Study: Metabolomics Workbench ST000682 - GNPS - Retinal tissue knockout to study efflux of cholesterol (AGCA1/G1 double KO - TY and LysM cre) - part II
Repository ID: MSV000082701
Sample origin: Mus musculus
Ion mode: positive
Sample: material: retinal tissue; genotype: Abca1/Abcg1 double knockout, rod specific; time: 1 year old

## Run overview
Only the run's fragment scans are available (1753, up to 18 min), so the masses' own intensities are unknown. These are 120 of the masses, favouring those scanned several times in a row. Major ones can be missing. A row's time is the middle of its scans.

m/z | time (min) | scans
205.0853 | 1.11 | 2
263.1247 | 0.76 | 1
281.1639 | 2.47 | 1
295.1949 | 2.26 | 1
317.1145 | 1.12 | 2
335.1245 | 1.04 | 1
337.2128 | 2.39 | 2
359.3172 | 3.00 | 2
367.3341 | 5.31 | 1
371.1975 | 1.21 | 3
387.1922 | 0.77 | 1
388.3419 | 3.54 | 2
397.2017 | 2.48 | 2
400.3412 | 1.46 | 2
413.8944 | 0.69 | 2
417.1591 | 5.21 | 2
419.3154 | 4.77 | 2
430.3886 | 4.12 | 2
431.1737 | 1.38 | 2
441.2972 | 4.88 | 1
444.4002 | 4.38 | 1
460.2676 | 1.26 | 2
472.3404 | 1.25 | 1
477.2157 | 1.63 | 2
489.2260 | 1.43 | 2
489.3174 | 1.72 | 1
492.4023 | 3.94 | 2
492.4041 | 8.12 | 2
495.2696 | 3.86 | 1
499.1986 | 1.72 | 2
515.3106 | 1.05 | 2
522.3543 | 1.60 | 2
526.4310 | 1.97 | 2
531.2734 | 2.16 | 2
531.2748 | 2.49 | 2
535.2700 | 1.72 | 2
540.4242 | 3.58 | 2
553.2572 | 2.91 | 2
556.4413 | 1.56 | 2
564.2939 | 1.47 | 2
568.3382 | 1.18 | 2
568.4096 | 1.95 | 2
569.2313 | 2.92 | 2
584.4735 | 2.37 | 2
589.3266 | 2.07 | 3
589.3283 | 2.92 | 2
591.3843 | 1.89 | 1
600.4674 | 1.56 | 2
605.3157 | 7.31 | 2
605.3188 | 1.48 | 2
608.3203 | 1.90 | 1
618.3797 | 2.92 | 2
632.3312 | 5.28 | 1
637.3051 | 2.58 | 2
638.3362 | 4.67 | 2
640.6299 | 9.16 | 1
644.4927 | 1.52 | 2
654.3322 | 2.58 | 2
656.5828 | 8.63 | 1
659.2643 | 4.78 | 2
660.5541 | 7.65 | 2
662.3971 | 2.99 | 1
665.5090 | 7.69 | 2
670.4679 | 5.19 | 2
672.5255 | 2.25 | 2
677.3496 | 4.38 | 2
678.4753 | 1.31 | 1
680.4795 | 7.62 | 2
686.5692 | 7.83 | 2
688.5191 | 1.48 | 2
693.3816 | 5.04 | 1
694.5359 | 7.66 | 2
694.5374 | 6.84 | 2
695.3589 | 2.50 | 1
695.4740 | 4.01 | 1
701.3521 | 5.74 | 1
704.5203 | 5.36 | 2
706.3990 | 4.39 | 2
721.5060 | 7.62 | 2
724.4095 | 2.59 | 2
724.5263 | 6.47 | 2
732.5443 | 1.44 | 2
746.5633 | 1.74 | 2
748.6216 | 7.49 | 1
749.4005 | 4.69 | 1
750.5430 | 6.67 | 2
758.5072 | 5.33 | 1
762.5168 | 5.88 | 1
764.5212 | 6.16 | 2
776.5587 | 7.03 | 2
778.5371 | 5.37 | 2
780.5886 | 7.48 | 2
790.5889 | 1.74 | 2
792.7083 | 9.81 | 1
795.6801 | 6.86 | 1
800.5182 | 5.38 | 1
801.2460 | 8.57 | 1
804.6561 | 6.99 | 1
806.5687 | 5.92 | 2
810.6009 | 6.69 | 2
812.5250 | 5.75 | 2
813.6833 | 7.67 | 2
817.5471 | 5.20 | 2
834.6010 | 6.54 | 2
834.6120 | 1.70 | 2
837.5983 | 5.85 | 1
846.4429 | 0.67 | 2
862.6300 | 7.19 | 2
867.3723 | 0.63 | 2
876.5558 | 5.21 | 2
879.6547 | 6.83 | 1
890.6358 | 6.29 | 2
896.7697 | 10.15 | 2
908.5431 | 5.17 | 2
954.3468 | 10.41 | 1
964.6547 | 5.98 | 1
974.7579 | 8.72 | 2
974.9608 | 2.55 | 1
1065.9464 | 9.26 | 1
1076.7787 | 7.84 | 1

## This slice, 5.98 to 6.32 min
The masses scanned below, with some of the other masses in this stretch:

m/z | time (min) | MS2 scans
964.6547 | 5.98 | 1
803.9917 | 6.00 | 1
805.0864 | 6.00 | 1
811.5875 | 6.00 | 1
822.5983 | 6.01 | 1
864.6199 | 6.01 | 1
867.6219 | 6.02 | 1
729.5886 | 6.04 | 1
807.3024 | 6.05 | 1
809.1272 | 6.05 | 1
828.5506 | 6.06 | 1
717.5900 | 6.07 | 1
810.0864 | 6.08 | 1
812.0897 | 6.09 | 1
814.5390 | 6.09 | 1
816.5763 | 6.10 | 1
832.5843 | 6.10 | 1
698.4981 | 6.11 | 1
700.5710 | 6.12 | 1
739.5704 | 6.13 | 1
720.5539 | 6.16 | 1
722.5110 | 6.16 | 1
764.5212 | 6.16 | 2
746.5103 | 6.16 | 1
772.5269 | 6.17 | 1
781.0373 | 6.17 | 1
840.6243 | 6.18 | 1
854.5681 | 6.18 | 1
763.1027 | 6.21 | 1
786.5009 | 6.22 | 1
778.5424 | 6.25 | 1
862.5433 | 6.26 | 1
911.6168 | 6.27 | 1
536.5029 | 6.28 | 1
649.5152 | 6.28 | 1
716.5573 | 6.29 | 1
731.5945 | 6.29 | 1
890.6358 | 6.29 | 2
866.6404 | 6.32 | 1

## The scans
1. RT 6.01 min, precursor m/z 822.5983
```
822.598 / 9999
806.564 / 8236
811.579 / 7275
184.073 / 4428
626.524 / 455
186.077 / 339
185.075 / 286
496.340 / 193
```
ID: Best ion formula, uncertain: C47H85NO8P+. This scan alone may not settle the call.

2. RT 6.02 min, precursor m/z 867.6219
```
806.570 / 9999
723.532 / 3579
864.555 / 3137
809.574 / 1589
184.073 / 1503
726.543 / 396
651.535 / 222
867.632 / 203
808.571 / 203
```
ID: Likely the lipid PC 40:6;O (C48H84NO9P, [M+NH4]+). Estimated probability 0.73.
Fragment ions: 867.632 C48H88N2O9P+ (precursor); 806.570 C46H81NO8P+ (C2H7NO lost); 723.532 C42H76O7P+ (C6H12N2O2 lost); 184.073 C5H15NO4P+

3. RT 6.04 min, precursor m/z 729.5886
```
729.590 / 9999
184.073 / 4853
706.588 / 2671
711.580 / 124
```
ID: Fragments are those of a sphingomyelin. Mass fits SM 36:2;O2, C41H81N2O6P, as [M+H]+. Sum composition; the individual chains are not resolved.
Fragment ions: 729.590 C41H82N2O6P+ (precursor); 184.073 C5H15NO4P+

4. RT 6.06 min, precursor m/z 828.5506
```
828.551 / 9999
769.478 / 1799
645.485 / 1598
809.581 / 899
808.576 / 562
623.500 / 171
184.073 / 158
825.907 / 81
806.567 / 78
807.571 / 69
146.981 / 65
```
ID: Ion C46H80NNaO8P+, likely [M+Na]+ of C46H80NO8P; structure open. Estimated probability 0.89. Class: Glycerophospholipids.
Fragment ions: 828.551 C46H80NNaO8P+ (precursor); 769.478 C43H71NaO8P+ (C3H9N lost)

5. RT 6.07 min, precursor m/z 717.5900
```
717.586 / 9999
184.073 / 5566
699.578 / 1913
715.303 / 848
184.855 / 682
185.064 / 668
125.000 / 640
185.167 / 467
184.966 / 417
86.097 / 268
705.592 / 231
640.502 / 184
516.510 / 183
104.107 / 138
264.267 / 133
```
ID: Fragments are those of a sphingomyelin. Mass fits SM 35:1;O2, C40H81N2O6P, as [M+H]+. Sum composition; the individual chains are not resolved.
Fragment ions: 717.586 C40H82N2O6P+ (precursor); 699.578 C40H80N2O5P+ (H2O lost); 184.073 C5H15NO4P+; 125.000 C2H6O4P+; 86.097 C5H12N+

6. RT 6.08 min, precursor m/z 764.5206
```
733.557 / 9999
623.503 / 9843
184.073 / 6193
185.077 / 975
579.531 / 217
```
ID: Composition C43H75NO8P+; not identified further. Estimated probability 1.00.
Fragment ions: 623.503 C41H67O4+ (C2H8NO4P lost); 184.073 C5H15NO4P+

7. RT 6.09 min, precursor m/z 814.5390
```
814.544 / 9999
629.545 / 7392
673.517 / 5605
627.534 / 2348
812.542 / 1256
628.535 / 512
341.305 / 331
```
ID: PE 42:9, C47H76NO8P, [M+H]+; phosphatidylethanolamine by its class-specific fragments.
Fragment ions: 627.534 C41H71O4+ (C6H6NO4P lost); 341.305 C21H41O3+

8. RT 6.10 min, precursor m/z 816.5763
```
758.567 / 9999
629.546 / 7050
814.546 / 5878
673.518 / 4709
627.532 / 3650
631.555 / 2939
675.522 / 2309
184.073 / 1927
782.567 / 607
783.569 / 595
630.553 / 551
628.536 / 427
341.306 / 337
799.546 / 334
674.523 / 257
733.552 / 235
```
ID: Precursor ion composition C44H83NO10P+; no structure assigned.
Fragment ions: 758.567 C42H81NO8P+ (C2H2O2 lost); 675.522 C41H71O7+; 673.518 C38H74O7P+ (C6H9NO3 lost); 629.546 C41H73O4+ (C3H10NO6P lost); 627.532 C41H71O4+; 184.073 C5H15NO4P+

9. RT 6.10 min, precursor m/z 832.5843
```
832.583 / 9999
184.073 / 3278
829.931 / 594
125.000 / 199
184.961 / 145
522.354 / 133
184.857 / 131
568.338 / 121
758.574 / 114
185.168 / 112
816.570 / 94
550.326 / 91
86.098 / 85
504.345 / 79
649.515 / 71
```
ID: phosphatidylcholine; PC 40:7; C48H82NO8P; [M+H]+. Sum composition; the individual chains are not resolved.
Fragment ions: 832.583 C48H83NO8P+ (precursor); 522.354 C26H53NO7P+; 184.073 C5H15NO4P+; 125.000 C2H6O4P+

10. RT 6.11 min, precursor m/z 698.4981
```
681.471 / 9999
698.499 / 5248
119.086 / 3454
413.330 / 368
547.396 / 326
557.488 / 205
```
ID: Best ion formula, uncertain: C42H68NO7+. Estimated probability 0.58.
Fragment ions: 698.499 C42H68NO7+ (precursor); 681.471 C42H65O7+ (NH3 lost); 119.086 C9H11+

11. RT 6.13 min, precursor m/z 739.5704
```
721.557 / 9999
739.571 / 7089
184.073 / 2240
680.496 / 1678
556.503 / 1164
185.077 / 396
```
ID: Comes out with scan 5, and together they fit one molecule, C40H81N2O6P, as [M+H]+ there and [M+Na]+ here. Likely the lipid SM 35:1;O2 (C40H81N2O6P, [M+Na]+). This scan alone may not settle the call. Estimated probability 0.75.
Fragment ions: 739.571 C40H81N2NaO6P+ (precursor); 721.557 C40H79N2NaO5P+ (H2O lost); 680.496 C37H72NNaO6P+ (C3H9N lost)

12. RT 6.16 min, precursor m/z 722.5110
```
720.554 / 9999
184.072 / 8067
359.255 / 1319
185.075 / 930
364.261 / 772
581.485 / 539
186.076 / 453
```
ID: Best ion formula, uncertain: C41H73NO7P+.

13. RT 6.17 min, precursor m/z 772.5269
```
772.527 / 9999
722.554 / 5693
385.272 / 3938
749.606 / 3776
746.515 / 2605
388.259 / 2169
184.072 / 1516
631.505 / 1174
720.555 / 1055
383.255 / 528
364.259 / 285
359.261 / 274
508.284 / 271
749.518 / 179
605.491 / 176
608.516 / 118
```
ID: Best ion formula, uncertain: C45H75NO7P+.

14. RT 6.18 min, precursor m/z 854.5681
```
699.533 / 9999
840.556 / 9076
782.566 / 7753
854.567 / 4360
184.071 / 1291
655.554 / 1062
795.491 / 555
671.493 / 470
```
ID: Comes out with scan 9, and the two masses fit one molecule, C48H82NO8P, as [M+H]+ there and [M+Na]+ here. Going by this scan only: Best ion formula, uncertain: C50H81NO8P+. This scan alone may not settle the call. Estimated probability 0.71.
Fragment ions: 854.567 C50H81NO8P+ (precursor); 840.556 C49H79NO8P+ (CH2 lost)

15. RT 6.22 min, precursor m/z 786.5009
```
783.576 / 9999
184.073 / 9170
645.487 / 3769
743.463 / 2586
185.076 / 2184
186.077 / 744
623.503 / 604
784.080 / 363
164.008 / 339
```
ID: Best ion formula, uncertain: C43H74NNaO8P+. Estimated probability 0.83.
Fragment ions: 743.463 C41H69NaO8P+ (C2H5N lost)

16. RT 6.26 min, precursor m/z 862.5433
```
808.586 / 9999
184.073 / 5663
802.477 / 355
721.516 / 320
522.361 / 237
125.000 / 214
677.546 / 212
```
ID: Best ion formula, uncertain: C44H81NO13P+.

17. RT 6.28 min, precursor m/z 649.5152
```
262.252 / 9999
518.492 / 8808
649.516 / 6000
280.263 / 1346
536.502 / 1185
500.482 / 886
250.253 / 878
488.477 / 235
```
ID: Best ion formula, uncertain: C38H69N2O6+. Estimated probability 0.71.
Fragment ions: 649.516 C38H69N2O6+ (precursor); 536.502 C34H66NO3+ (C4H3NO3 lost); 518.492 C34H64NO2+ (C4H5NO4 lost); 500.482 C34H62NO+ (C4H7NO5 lost); 280.263 C18H34NO+; 262.252 C18H32N+; 250.253 C17H32N+

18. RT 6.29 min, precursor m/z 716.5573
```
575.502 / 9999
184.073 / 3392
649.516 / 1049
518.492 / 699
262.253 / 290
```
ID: Ion C40H79NO7P+, likely [M+H]+ of C40H78NO7P; structure open. Estimated probability 0.81.
Fragment ions: 649.516 C36H74O7P+ (C4H5N lost); 575.502 C37H67O4+; 518.492 C34H64NO2+ (C6H15O5P lost); 184.073 C5H15NO4P+

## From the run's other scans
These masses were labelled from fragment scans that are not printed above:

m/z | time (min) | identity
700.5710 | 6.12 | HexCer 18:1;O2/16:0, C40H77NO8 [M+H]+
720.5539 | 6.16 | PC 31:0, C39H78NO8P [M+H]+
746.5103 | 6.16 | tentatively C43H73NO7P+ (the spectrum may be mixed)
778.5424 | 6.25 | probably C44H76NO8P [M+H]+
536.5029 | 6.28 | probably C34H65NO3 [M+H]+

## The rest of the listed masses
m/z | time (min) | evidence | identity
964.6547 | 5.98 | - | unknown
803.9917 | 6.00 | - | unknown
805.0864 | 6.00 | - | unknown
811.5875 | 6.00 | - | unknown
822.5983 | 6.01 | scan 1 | tentatively C47H85NO8P+
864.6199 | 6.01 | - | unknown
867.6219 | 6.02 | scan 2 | likely PC 40:6;O, C48H84NO9P [M+NH4]+
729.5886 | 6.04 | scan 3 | SM 36:2;O2, C41H81N2O6P [M+H]+
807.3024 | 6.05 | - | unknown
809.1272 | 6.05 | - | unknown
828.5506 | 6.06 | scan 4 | probably C46H80NO8P [M+Na]+
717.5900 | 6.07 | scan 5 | SM 35:1;O2, C40H81N2O6P [M+H]+
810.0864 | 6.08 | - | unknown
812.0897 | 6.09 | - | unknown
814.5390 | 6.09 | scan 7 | PE 42:9, C47H76NO8P [M+H]+
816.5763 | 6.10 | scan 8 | C44H83NO10P+
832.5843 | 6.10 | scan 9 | PC 40:7, C48H82NO8P [M+H]+
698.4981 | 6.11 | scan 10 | tentatively C42H68NO7+
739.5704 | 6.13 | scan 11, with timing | probably [M+Na]+ of the molecule that gives 717.5900 (SM 35:1;O2)
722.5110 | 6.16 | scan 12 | tentatively C41H73NO7P+
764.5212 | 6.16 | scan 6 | C43H75NO8P+
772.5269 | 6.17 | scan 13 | tentatively C45H75NO7P+
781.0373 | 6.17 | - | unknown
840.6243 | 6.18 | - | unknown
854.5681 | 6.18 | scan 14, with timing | tentatively C50H81NO8P+, though it may just be [M+Na]+ of the molecule that gives 832.5843 (PC 40:7)
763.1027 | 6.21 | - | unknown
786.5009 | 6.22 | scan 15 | tentatively C43H74NNaO8P+
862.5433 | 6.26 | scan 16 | tentatively C44H81NO13P+
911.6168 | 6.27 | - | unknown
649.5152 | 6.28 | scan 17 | tentatively C38H69N2O6+
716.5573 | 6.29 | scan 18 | probably C40H78NO7P [M+H]+
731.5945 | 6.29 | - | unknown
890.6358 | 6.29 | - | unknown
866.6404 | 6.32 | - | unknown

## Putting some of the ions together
- At 6.07 min, 2 masses probably come from one molecule, SM 35:1;O2 (C40H81N2O6P): 717.5900 [M+H]+ and 739.5704 [M+Na]+.